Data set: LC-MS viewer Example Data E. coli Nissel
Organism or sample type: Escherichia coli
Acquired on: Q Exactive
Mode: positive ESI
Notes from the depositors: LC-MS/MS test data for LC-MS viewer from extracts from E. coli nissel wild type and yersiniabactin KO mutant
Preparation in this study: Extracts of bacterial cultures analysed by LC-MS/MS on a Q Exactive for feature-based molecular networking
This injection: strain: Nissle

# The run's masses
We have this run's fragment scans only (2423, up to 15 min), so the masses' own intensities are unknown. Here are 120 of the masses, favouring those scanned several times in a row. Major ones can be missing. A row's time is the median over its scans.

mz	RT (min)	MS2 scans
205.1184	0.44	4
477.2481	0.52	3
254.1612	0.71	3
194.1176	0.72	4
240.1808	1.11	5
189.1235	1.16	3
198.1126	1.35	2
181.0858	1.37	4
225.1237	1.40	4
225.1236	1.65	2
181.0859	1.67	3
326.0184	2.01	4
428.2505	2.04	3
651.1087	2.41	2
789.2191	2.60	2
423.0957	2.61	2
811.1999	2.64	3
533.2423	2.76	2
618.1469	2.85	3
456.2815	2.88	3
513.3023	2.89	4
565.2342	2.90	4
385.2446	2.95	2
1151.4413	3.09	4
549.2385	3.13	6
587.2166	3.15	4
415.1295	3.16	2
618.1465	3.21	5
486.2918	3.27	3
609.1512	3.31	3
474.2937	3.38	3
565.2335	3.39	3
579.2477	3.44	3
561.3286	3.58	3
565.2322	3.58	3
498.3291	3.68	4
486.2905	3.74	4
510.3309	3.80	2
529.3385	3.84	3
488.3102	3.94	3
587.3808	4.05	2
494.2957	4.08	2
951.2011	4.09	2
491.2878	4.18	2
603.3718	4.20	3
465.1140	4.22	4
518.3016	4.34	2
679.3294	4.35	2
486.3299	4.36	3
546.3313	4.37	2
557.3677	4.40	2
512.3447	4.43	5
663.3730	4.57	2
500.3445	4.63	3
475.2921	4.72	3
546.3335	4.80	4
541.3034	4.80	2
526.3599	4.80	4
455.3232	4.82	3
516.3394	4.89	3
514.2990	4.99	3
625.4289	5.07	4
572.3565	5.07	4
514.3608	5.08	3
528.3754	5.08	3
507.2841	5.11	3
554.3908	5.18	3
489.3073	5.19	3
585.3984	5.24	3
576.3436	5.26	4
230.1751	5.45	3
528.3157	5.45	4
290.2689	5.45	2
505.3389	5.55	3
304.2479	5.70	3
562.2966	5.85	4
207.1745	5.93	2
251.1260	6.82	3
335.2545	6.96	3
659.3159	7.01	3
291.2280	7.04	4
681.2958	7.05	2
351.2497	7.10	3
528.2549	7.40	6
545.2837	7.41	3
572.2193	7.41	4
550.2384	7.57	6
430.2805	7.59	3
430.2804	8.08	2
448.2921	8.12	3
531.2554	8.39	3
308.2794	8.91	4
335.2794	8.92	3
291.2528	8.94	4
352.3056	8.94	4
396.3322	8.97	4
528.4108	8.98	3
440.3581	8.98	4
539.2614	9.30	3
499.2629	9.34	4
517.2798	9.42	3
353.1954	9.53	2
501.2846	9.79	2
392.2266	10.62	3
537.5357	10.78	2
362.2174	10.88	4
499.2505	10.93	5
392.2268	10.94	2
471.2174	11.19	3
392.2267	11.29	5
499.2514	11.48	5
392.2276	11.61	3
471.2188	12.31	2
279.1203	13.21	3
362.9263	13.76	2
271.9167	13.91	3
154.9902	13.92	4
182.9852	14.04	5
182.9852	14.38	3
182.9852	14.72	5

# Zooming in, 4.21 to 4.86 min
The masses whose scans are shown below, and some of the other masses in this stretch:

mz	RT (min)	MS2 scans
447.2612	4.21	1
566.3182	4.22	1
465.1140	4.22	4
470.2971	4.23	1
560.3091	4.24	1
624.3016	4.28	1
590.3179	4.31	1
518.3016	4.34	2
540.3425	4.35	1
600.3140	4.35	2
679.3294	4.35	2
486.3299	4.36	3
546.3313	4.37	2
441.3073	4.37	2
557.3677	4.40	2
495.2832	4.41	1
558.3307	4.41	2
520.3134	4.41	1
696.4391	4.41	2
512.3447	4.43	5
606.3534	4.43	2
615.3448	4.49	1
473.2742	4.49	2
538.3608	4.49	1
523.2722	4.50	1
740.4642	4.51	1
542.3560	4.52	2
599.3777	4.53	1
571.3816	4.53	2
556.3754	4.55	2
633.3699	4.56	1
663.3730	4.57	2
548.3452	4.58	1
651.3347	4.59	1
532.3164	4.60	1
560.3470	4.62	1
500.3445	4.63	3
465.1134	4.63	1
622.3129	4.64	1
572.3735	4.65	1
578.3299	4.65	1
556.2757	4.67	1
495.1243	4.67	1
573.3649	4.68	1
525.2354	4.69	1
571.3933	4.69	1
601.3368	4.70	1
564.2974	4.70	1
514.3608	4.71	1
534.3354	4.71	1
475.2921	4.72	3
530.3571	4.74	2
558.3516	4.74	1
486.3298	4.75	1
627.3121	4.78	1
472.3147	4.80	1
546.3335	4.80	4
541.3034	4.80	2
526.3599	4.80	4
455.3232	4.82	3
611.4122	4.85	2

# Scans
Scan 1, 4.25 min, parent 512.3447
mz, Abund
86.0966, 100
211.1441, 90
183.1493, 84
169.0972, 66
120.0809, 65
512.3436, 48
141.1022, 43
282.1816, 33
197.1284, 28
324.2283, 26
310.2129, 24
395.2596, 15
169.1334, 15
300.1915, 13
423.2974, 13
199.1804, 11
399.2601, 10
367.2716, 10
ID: C25H46N5O6+; most likely C25H45N5O6 as [M+H]+. No structure assigned. Estimated probability 0.89. Likely class: Polypeptides.
Assigned peaks:
  512.3436 precursor
  423.2974 C22H39N4O4+
  399.2601 C19H35N4O5+
  324.2283 C17H30N3O3+
  310.2129 C16H28N3O3+
  300.1915 C14H26N3O4+
  282.1816 C14H24N3O3+
  211.1441 C11H19N2O2+
  199.1804 C11H23N2O+
  197.1284 C10H17N2O2+
  183.1493 C10H19N2O+
  169.1334 C9H17N2O+
  169.0972 C8H13N2O2+
  141.1022 C7H13N2O+
  120.0809 C8H10N+
  86.0966 C5H12N+

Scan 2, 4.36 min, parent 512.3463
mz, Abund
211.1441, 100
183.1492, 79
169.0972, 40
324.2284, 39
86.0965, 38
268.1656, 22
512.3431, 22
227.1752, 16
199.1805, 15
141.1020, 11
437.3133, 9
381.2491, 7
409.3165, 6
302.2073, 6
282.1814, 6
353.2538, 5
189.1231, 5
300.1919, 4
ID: C25H46N5O6+; most likely C25H45N5O6 as [M+H]+. No structure assigned. Estimated probability 0.89. Likely class: Polypeptides.
Assigned peaks:
  512.3431 precursor
  437.3133 C23H41N4O4+
  409.3165 C22H41N4O3+
  381.2491 C19H33N4O4+
  353.2538 C18H33N4O3+
  324.2284 C17H30N3O3+
  302.2073 C14H28N3O4+
  300.1919 C14H26N3O4+
  282.1814 C14H24N3O3+
  268.1656 C13H22N3O3+
  227.1752 C12H23N2O2+
  211.1441 C11H19N2O2+
  199.1805 C11H23N2O+
  189.1231 C8H17N2O3+
  183.1492 C10H19N2O+
  169.0972 C8H13N2O2+
  141.1020 C7H13N2O+
  86.0965 C5H12N+

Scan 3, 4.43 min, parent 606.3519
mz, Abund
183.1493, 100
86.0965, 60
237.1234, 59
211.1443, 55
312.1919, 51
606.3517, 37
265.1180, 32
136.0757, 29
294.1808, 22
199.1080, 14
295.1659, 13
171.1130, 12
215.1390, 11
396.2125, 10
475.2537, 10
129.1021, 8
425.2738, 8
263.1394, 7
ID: Tentative formulas, best first: C28H53N3O9P+, score 0.65. If right, neutral C28H52N3O9P, [M+H]+. Assuming C28H53N3O9P+: peaks explained: 396.2125 C19H30N3O6+, 312.1919 C15H26N3O4+, 294.1808 C15H24N3O3+, 265.1180 C13H17N2O4+, 263.1394 C14H19N2O3+, 237.1234 C12H17N2O3+, 215.1390 C10H19N2O3+, 211.1443 C11H19N2O2+, 199.1080 C9H15N2O3+, 183.1493 C10H19N2O+, 171.1130 C8H15N2O2+, 136.0757 C8H10NO+, 129.1021 C6H13N2O+, 86.0965 C5H12N+. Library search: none.

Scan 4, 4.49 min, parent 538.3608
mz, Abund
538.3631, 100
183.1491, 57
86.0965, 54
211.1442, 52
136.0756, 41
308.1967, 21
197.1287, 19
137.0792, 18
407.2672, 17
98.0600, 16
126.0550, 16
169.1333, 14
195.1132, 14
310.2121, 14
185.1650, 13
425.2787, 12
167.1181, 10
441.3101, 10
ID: Fragments with one fitting formula: 167.1181 C9H15N2O+, 136.0756 C8H10NO+, 126.0550 C6H8NO2+, 98.0600 C5H8NO+, 86.0965 C5H12N+. Possible markers: 136.0756 (tyrosine immonium), 86.0965 (leucine or isoleucine immonium). Formula: undetermined. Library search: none.

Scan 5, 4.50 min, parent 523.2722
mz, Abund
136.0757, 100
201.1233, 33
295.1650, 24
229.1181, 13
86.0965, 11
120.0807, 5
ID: Fragments with one fitting formula: 136.0757 C8H10NO+, 86.0965 C5H12N+. Possible markers: 136.0757 (tyrosine immonium). Formula: undetermined. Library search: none.

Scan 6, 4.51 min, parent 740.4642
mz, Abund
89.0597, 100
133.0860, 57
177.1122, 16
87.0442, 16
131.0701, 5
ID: Likely HO-PEG16-OH, OCCOCCOCCOCCOCCOCCOCCOCCOCCOCCOCCOCCOCCOCCOCCOCCO (C32H66O17, [M+NH4]+). Estimated probability 0.83. Likely class: Organooxygen compounds.
Assigned peaks:
  177.1122 C8H17O4+ (*CCOCCOCCOCCO)
  133.0860 C6H13O3+ (*CCOCCOCCO)
  131.0701 C6H11O3+
  89.0597 C4H9O2+ (*CCOCCO)
  87.0442 C4H7O2+
Possible structures for C32H66O17 [M+NH4]+ (probability):
  HO-PEG16-OH, OCCOCCOCCOCCOCCOCCOCCOCCOCCOCCOCCOCCOCCOCCOCCOCCO 83%
  none of these 17%

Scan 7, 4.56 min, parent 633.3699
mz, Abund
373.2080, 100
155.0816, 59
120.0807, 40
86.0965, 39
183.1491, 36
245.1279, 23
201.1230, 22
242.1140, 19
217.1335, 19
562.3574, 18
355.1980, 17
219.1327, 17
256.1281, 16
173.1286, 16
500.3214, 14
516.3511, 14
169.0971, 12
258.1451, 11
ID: Fragments with one fitting formula: 173.1286 C8H17N2O2+, 169.0971 C8H13N2O2+, 155.0816 C7H11N2O2+, 120.0807 C8H10N+, 86.0965 C5H12N+. Possible markers: 120.0807 (phenylalanine immonium), 86.0965 (leucine or isoleucine immonium). Formula: undetermined. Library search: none.

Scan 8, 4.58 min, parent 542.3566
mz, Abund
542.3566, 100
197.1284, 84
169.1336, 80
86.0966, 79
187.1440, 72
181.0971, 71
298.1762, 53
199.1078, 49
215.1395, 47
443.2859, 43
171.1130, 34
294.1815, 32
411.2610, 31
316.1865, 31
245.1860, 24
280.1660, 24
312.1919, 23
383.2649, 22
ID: C26H48N5O7+; most likely C26H47N5O7 as [M+H]+. No structure assigned. A better scan would help confirm this. Estimated probability 0.85.
Assigned peaks:
  542.3566 precursor
  443.2859 C21H39N4O6+
  411.2610 C20H35N4O5+
  383.2649 C19H35N4O4+
  316.1865 C14H26N3O5+
  312.1919 C15H26N3O4+
  298.1762 C14H24N3O4+
  294.1815 C15H24N3O3+
  280.1660 C14H22N3O3+
  245.1860 C12H25N2O3+
  215.1395 C10H19N2O3+
  199.1078 C9H15N2O3+
  197.1284 C10H17N2O2+
  187.1440 C9H19N2O2+
  181.0971 C9H13N2O2+
  171.1130 C8H15N2O2+
  169.1336 C9H17N2O+
  86.0966 C5H12N+

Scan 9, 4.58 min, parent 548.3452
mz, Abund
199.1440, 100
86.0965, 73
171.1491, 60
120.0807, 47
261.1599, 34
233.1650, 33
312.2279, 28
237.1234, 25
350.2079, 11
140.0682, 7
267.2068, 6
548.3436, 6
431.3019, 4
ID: Fragments with one fitting formula: 171.1491 C9H19N2O+, 120.0807 C8H10N+, 86.0965 C5H12N+. Possible markers: 120.0807 (phenylalanine immonium), 86.0965 (leucine or isoleucine immonium). Formula: undetermined. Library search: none.

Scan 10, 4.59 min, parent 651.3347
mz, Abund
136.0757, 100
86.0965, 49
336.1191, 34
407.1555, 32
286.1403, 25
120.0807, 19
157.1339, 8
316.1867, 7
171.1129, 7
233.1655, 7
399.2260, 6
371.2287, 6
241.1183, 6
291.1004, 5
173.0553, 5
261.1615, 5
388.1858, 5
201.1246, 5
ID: Tentative composition C30H47N6O10+. Estimated probability 0.51.
Assigned peaks:
  407.1555 C18H23N4O7+
  388.1858 C20H26N3O5+
  336.1191 C15H18N3O6+
  316.1867 C14H26N3O5+
  286.1403 C12H20N3O5+
  241.1183 C11H17N2O4+
  233.1655 C14H21N2O+
  173.0553 C6H9N2O4+
  171.1129 C8H15N2O2+
  157.1339 C8H17N2O+
  136.0757 C8H10NO+
  120.0807 C8H10N+
  86.0965 C5H12N+

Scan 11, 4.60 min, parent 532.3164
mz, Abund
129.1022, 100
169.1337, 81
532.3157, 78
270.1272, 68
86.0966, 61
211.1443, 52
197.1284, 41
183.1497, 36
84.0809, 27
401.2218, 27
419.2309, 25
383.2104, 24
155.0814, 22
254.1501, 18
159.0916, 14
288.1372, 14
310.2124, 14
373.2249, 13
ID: Tentative formulas, best first: C32H42N3O4+, score 0.57. If right, neutral C32H41N3O4, [M+H]+. Assuming C32H42N3O4+: assigned product ions: 401.2218 C26H29N2O2+, 383.2104 C26H27N2O+, 310.2124 C16H28N3O3+, 288.1372 C20H18NO+, 270.1272 C20H16N+, 254.1501 C12H20N3O3+, 211.1443 C11H19N2O2+, 197.1284 C10H17N2O2+, 183.1497 C10H19N2O+, 169.1337 C9H17N2O+, 159.0916 C10H11N2+, 155.0814 C7H11N2O2+, 129.1022 C6H13N2O+, 86.0966 C5H12N+, 84.0809 C5H10N+. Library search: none.

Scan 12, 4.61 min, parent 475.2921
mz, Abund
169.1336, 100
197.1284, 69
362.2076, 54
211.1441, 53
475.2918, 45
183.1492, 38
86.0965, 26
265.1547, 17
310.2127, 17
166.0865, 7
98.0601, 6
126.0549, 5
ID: C25H39N4O5+; most likely C25H38N4O5 as [M+H]+. No structure assigned. Estimated probability 0.99. Likely class: Polypeptides.
Assigned peaks:
  475.2918 precursor
  362.2076 C19H28N3O4+
  310.2127 C16H28N3O3+
  265.1547 C14H21N2O3+
  211.1441 C11H19N2O2+
  197.1284 C10H17N2O2+
  183.1492 C10H19N2O+
  169.1336 C9H17N2O+
  166.0865 C9H12NO2+
  126.0549 C6H8NO2+
  98.0601 C5H8NO+
  86.0965 C5H12N+
Possible structures for C25H38N4O5 [M+H]+ (probability):
  CC(C)CC(N)C(=O)N1CCCC1C(=O)NC(C(=O)NC(Cc1ccccc1)C(=O)O)C(C)C (in silico) 9%
  CCC(C)C(N)C(=O)N1CCCC1C(=O)NC(C(=O)NC(Cc1ccccc1)C(=O)O)C(C)C (in silico) 8%
  none of these 83%

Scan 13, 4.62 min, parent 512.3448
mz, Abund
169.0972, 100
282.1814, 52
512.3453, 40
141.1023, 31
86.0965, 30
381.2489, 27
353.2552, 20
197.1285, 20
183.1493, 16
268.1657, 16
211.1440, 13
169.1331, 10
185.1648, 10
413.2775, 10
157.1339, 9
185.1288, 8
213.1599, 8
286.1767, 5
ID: C25H46N5O6+; most likely C25H45N5O6 as [M+H]+. No structure assigned. Estimated probability 0.97. Likely class: Polypeptides.
Assigned peaks:
  512.3453 precursor
  381.2489 C19H33N4O4+
  353.2552 C18H33N4O3+
  286.1767 C13H24N3O4+
  282.1814 C14H24N3O3+
  268.1657 C13H22N3O3+
  213.1599 C11H21N2O2+
  211.1440 C11H19N2O2+
  197.1285 C10H17N2O2+
  185.1648 C10H21N2O+
  185.1288 C9H17N2O2+
  183.1493 C10H19N2O+
  169.1331 C9H17N2O+
  169.0972 C8H13N2O2+
  157.1339 C8H17N2O+
  141.1023 C7H13N2O+
  86.0965 C5H12N+

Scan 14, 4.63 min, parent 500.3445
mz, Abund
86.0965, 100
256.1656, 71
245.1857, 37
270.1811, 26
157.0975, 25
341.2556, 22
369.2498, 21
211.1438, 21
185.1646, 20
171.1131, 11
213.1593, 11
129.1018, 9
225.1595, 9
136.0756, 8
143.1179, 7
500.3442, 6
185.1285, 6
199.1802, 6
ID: C24H46N5O6+; most likely C24H45N5O6 as [M+H]+. No structure assigned. Estimated probability 1.00.
Assigned peaks:
  500.3442 precursor
  369.2498 C18H33N4O4+
  341.2556 C17H33N4O3+
  270.1811 C13H24N3O3+
  256.1656 C12H22N3O3+
  245.1857 C12H25N2O3+
  225.1595 C12H21N2O2+
  213.1593 C11H21N2O2+
  211.1438 C11H19N2O2+
  199.1802 C11H23N2O+
  185.1646 C10H21N2O+
  185.1285 C9H17N2O2+
  171.1131 C8H15N2O2+
  157.0975 C7H13N2O2+
  143.1179 C7H15N2O+
  136.0756 C8H10NO+
  129.1018 C6H13N2O+
  86.0965 C5H12N+

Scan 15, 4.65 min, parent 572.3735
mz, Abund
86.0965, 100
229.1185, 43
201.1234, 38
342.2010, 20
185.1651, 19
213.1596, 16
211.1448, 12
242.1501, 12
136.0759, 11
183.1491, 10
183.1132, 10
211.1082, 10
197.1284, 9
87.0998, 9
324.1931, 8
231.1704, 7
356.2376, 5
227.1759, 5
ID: Tentative composition C30H55NO7P+. This spectrum alone may not be enough to confirm it.

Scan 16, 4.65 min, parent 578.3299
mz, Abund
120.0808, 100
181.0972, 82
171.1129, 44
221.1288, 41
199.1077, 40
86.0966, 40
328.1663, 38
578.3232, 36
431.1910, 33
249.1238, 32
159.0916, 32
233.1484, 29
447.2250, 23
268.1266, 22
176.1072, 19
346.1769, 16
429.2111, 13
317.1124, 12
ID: Fragments with one fitting formula: 171.1129 C8H15N2O2+, 159.0916 C10H11N2+, 120.0808 C8H10N+, 86.0966 C5H12N+. Possible markers: 159.0916 (tryptophan immonium), 120.0808 (phenylalanine immonium), 86.0966 (leucine or isoleucine immonium). Formula: undetermined. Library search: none.

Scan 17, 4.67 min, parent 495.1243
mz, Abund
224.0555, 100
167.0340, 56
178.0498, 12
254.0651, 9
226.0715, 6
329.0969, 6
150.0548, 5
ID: Tentative formulas, best first: C21H23N2O12+, score 0.86. If right, neutral C21H22N2O12, [M+H]+. Assuming C21H23N2O12+: peaks explained: 329.0969 C13H17N2O8+, 254.0651 C11H12NO6+, 226.0715 C10H12NO5+, 224.0555 C10H10NO5+, 178.0498 C9H8NO3+, 167.0340 C8H7O4+, 150.0548 C8H8NO2+. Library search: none.

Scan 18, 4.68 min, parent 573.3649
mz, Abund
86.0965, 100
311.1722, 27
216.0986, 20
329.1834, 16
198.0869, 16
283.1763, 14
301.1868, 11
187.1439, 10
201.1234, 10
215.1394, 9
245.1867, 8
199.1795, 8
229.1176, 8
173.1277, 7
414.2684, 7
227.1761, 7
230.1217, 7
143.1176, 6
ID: Fragments with one fitting formula: 86.0965 C5H12N+. Possible markers: 86.0965 (leucine or isoleucine immonium). Formula: undetermined. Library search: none.

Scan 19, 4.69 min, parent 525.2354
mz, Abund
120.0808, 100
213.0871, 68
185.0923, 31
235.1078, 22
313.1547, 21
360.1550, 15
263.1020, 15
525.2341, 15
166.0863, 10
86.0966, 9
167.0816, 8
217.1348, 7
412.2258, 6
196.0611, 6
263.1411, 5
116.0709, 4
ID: Tentative composition C27H33N4O7+. Estimated probability 0.51.
Assigned peaks:
  525.2341 precursor
  360.1550 C18H22N3O5+
  313.1547 C18H21N2O3+
  263.1020 C13H15N2O4+
  235.1078 C12H15N2O3+
  213.0871 C9H13N2O4+
  196.0611 C9H10NO4+
  185.0923 C8H13N2O3+
  167.0816 C8H11N2O2+
  166.0863 C9H12NO2+
  120.0808 C8H10N+
  116.0709 C5H10NO2+
  86.0966 C5H12N+

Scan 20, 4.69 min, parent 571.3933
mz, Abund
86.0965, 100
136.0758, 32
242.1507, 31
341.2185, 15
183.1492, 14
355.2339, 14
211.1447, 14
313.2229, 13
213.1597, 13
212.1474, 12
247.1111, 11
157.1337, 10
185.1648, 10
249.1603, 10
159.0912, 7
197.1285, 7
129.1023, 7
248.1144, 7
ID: Fragments with one fitting formula: 159.0912 C10H11N2+, 157.1337 C8H17N2O+, 136.0758 C8H10NO+, 129.1023 C6H13N2O+, 86.0965 C5H12N+. Possible markers: 136.0758 (tyrosine immonium), 86.0965 (leucine or isoleucine immonium). Formula: undetermined. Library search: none.

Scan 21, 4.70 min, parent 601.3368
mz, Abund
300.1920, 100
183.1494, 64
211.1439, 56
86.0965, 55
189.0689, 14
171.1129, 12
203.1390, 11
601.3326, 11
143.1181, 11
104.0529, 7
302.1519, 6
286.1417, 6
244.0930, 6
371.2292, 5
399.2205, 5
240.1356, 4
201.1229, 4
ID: Fragments with one fitting formula: 171.1129 C8H15N2O2+, 143.1181 C7H15N2O+, 86.0965 C5H12N+. Possible markers: 86.0965 (leucine or isoleucine immonium). Formula: undetermined. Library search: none.

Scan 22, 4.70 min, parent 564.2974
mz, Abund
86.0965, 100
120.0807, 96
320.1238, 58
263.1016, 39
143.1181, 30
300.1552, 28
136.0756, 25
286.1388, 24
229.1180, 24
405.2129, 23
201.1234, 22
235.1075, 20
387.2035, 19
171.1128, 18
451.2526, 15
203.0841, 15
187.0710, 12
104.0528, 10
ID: Fragments with one fitting formula: 171.1128 C8H15N2O2+, 143.1181 C7H15N2O+, 136.0756 C8H10NO+, 120.0807 C8H10N+, 86.0965 C5H12N+. Possible markers: 136.0756 (tyrosine immonium), 120.0807 (phenylalanine immonium), 86.0965 (leucine or isoleucine immonium). Formula: undetermined. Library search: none.

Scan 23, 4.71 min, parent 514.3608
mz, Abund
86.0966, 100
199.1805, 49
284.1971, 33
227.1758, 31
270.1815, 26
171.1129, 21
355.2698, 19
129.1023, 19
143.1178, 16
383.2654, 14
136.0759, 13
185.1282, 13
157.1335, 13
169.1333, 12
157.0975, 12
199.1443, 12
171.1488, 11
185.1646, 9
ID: C25H48N5O6+; most likely C25H47N5O6 as [M+H]+. No structure assigned. Estimated probability 0.99.
Assigned peaks:
  383.2654 C19H35N4O4+
  355.2698 C18H35N4O3+
  284.1971 C14H26N3O3+
  270.1815 C13H24N3O3+
  227.1758 C12H23N2O2+
  199.1805 C11H23N2O+
  199.1443 C10H19N2O2+
  185.1646 C10H21N2O+
  185.1282 C9H17N2O2+
  171.1488 C9H19N2O+
  171.1129 C8H15N2O2+
  169.1333 C9H17N2O+
  157.1335 C8H17N2O+
  157.0975 C7H13N2O2+
  143.1178 C7H15N2O+
  136.0759 C8H10NO+
  129.1023 C6H13N2O+
  86.0966 C5H12N+

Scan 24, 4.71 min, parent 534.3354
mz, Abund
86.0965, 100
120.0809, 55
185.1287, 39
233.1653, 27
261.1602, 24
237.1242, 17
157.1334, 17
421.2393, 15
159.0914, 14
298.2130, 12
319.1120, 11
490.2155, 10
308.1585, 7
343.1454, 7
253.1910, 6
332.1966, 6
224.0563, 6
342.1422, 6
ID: Fragments with one fitting formula: 159.0914 C10H11N2+, 157.1334 C8H17N2O+, 120.0809 C8H10N+, 86.0965 C5H12N+. Possible markers: 120.0809 (phenylalanine immonium), 86.0965 (leucine or isoleucine immonium). Formula: undetermined. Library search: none.

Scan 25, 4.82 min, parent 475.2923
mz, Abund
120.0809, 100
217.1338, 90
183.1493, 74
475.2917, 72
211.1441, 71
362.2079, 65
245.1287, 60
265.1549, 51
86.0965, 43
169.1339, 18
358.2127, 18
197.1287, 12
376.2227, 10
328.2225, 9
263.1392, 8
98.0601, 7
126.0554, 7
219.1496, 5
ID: C25H39N4O5+; most likely C25H38N4O5 as [M+H]+. No structure assigned. Estimated probability 1.00. Likely class: Polypeptides.
Assigned peaks:
  475.2917 precursor
  376.2227 C20H30N3O4+
  362.2079 C19H28N3O4+
  358.2127 C20H28N3O3+
  328.2225 C16H30N3O4+
  265.1549 C14H21N2O3+
  263.1392 C14H19N2O3+
  245.1287 C14H17N2O2+
  219.1496 C13H19N2O+
  217.1338 C13H17N2O+
  211.1441 C11H19N2O2+
  197.1287 C10H17N2O2+
  183.1493 C10H19N2O+
  169.1339 C9H17N2O+
  126.0554 C6H8NO2+
  120.0809 C8H10N+
  98.0601 C5H8NO+
  86.0965 C5H12N+
Possible structures for C25H38N4O5 [M+H]+ (probability):
  CC(C)CC(N)C(=O)N1CCCC1C(=O)NC(Cc1ccccc1)C(=O)NC(C(=O)O)C(C)C (in silico) 9%
  CCC(C)C(N)C(=O)N1CCCC1C(=O)NC(Cc1ccccc1)C(=O)NC(C(=O)O)C(C)C (in silico) 7%
  none of these 84%

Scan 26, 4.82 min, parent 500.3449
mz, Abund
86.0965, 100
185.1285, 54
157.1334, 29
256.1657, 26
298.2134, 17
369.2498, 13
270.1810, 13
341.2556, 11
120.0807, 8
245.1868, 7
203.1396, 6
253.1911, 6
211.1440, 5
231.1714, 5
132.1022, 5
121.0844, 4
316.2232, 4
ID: C24H46N5O6+; most likely C24H45N5O6 as [M+H]+. No structure assigned. Estimated probability 0.98.
Assigned peaks:
  369.2498 C18H33N4O4+
  341.2556 C17H33N4O3+
  316.2232 C15H30N3O4+
  298.2134 C15H28N3O3+
  270.1810 C13H24N3O3+
  256.1657 C12H22N3O3+
  253.1911 C14H25N2O2+
  245.1868 C12H25N2O3+
  231.1714 C11H23N2O3+
  211.1440 C11H19N2O2+
  203.1396 C9H19N2O3+
  185.1285 C9H17N2O2+
  157.1334 C8H17N2O+
  132.1022 C6H14NO2+
  120.0807 C8H10N+
  86.0965 C5H12N+

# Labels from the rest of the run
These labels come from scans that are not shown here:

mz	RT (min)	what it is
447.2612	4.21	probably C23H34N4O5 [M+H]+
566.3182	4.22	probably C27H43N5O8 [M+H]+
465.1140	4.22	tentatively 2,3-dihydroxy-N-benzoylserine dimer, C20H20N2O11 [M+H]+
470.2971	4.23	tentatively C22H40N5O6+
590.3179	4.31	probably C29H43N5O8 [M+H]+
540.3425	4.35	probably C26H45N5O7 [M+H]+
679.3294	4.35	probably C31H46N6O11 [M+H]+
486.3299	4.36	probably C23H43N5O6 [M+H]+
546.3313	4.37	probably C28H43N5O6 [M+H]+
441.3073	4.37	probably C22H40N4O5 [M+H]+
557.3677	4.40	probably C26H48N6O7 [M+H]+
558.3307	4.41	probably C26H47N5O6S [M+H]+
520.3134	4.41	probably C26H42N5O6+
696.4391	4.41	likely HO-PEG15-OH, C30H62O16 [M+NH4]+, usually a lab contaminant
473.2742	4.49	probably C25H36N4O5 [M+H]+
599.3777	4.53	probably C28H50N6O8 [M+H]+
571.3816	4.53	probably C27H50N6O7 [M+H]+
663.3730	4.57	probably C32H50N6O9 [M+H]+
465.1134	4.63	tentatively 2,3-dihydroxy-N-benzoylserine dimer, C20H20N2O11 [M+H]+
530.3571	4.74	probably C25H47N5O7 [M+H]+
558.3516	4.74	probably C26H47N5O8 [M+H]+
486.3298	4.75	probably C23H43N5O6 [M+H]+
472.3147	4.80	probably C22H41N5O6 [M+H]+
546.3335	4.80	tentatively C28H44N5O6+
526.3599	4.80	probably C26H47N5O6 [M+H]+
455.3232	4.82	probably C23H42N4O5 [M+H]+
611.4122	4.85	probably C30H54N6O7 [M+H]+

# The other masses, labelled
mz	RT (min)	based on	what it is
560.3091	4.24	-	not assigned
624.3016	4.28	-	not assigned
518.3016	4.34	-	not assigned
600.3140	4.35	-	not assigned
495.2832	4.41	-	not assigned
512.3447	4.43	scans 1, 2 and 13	probably C25H45N5O6 [M+H]+
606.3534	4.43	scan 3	not assigned
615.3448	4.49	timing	probably [M+2Na-H]+ of the molecule that gives 571.3816 (C27H50N6O7)
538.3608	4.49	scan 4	not assigned
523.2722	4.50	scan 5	not assigned
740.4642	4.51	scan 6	likely HO-PEG16-OH, C32H66O17 [M+NH4]+, usually a lab contaminant
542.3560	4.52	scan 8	probably C26H47N5O7 [M+H]+
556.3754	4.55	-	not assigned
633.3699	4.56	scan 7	not assigned
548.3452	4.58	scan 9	not assigned
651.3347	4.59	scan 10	tentatively C30H47N6O10+
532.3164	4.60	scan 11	not assigned
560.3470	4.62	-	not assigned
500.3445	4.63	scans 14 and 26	probably C24H45N5O6 [M+H]+
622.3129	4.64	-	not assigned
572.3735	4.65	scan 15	tentatively C30H55NO7P+
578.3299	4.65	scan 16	not assigned
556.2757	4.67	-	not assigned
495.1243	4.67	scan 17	not assigned
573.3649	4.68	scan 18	not assigned
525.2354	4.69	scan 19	tentatively C27H33N4O7+
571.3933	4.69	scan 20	not assigned
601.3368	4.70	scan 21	not assigned
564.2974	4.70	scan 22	not assigned
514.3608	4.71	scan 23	probably C25H47N5O6 [M+H]+
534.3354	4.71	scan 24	not assigned
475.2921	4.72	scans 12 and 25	probably C25H38N4O5 [M+H]+
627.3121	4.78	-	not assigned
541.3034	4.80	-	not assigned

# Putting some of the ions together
- At 4.53 min, 2 masses probably come from one molecule, C27H50N6O7: 571.3816 [M+H]+ and 615.3448 [M+2Na-H]+.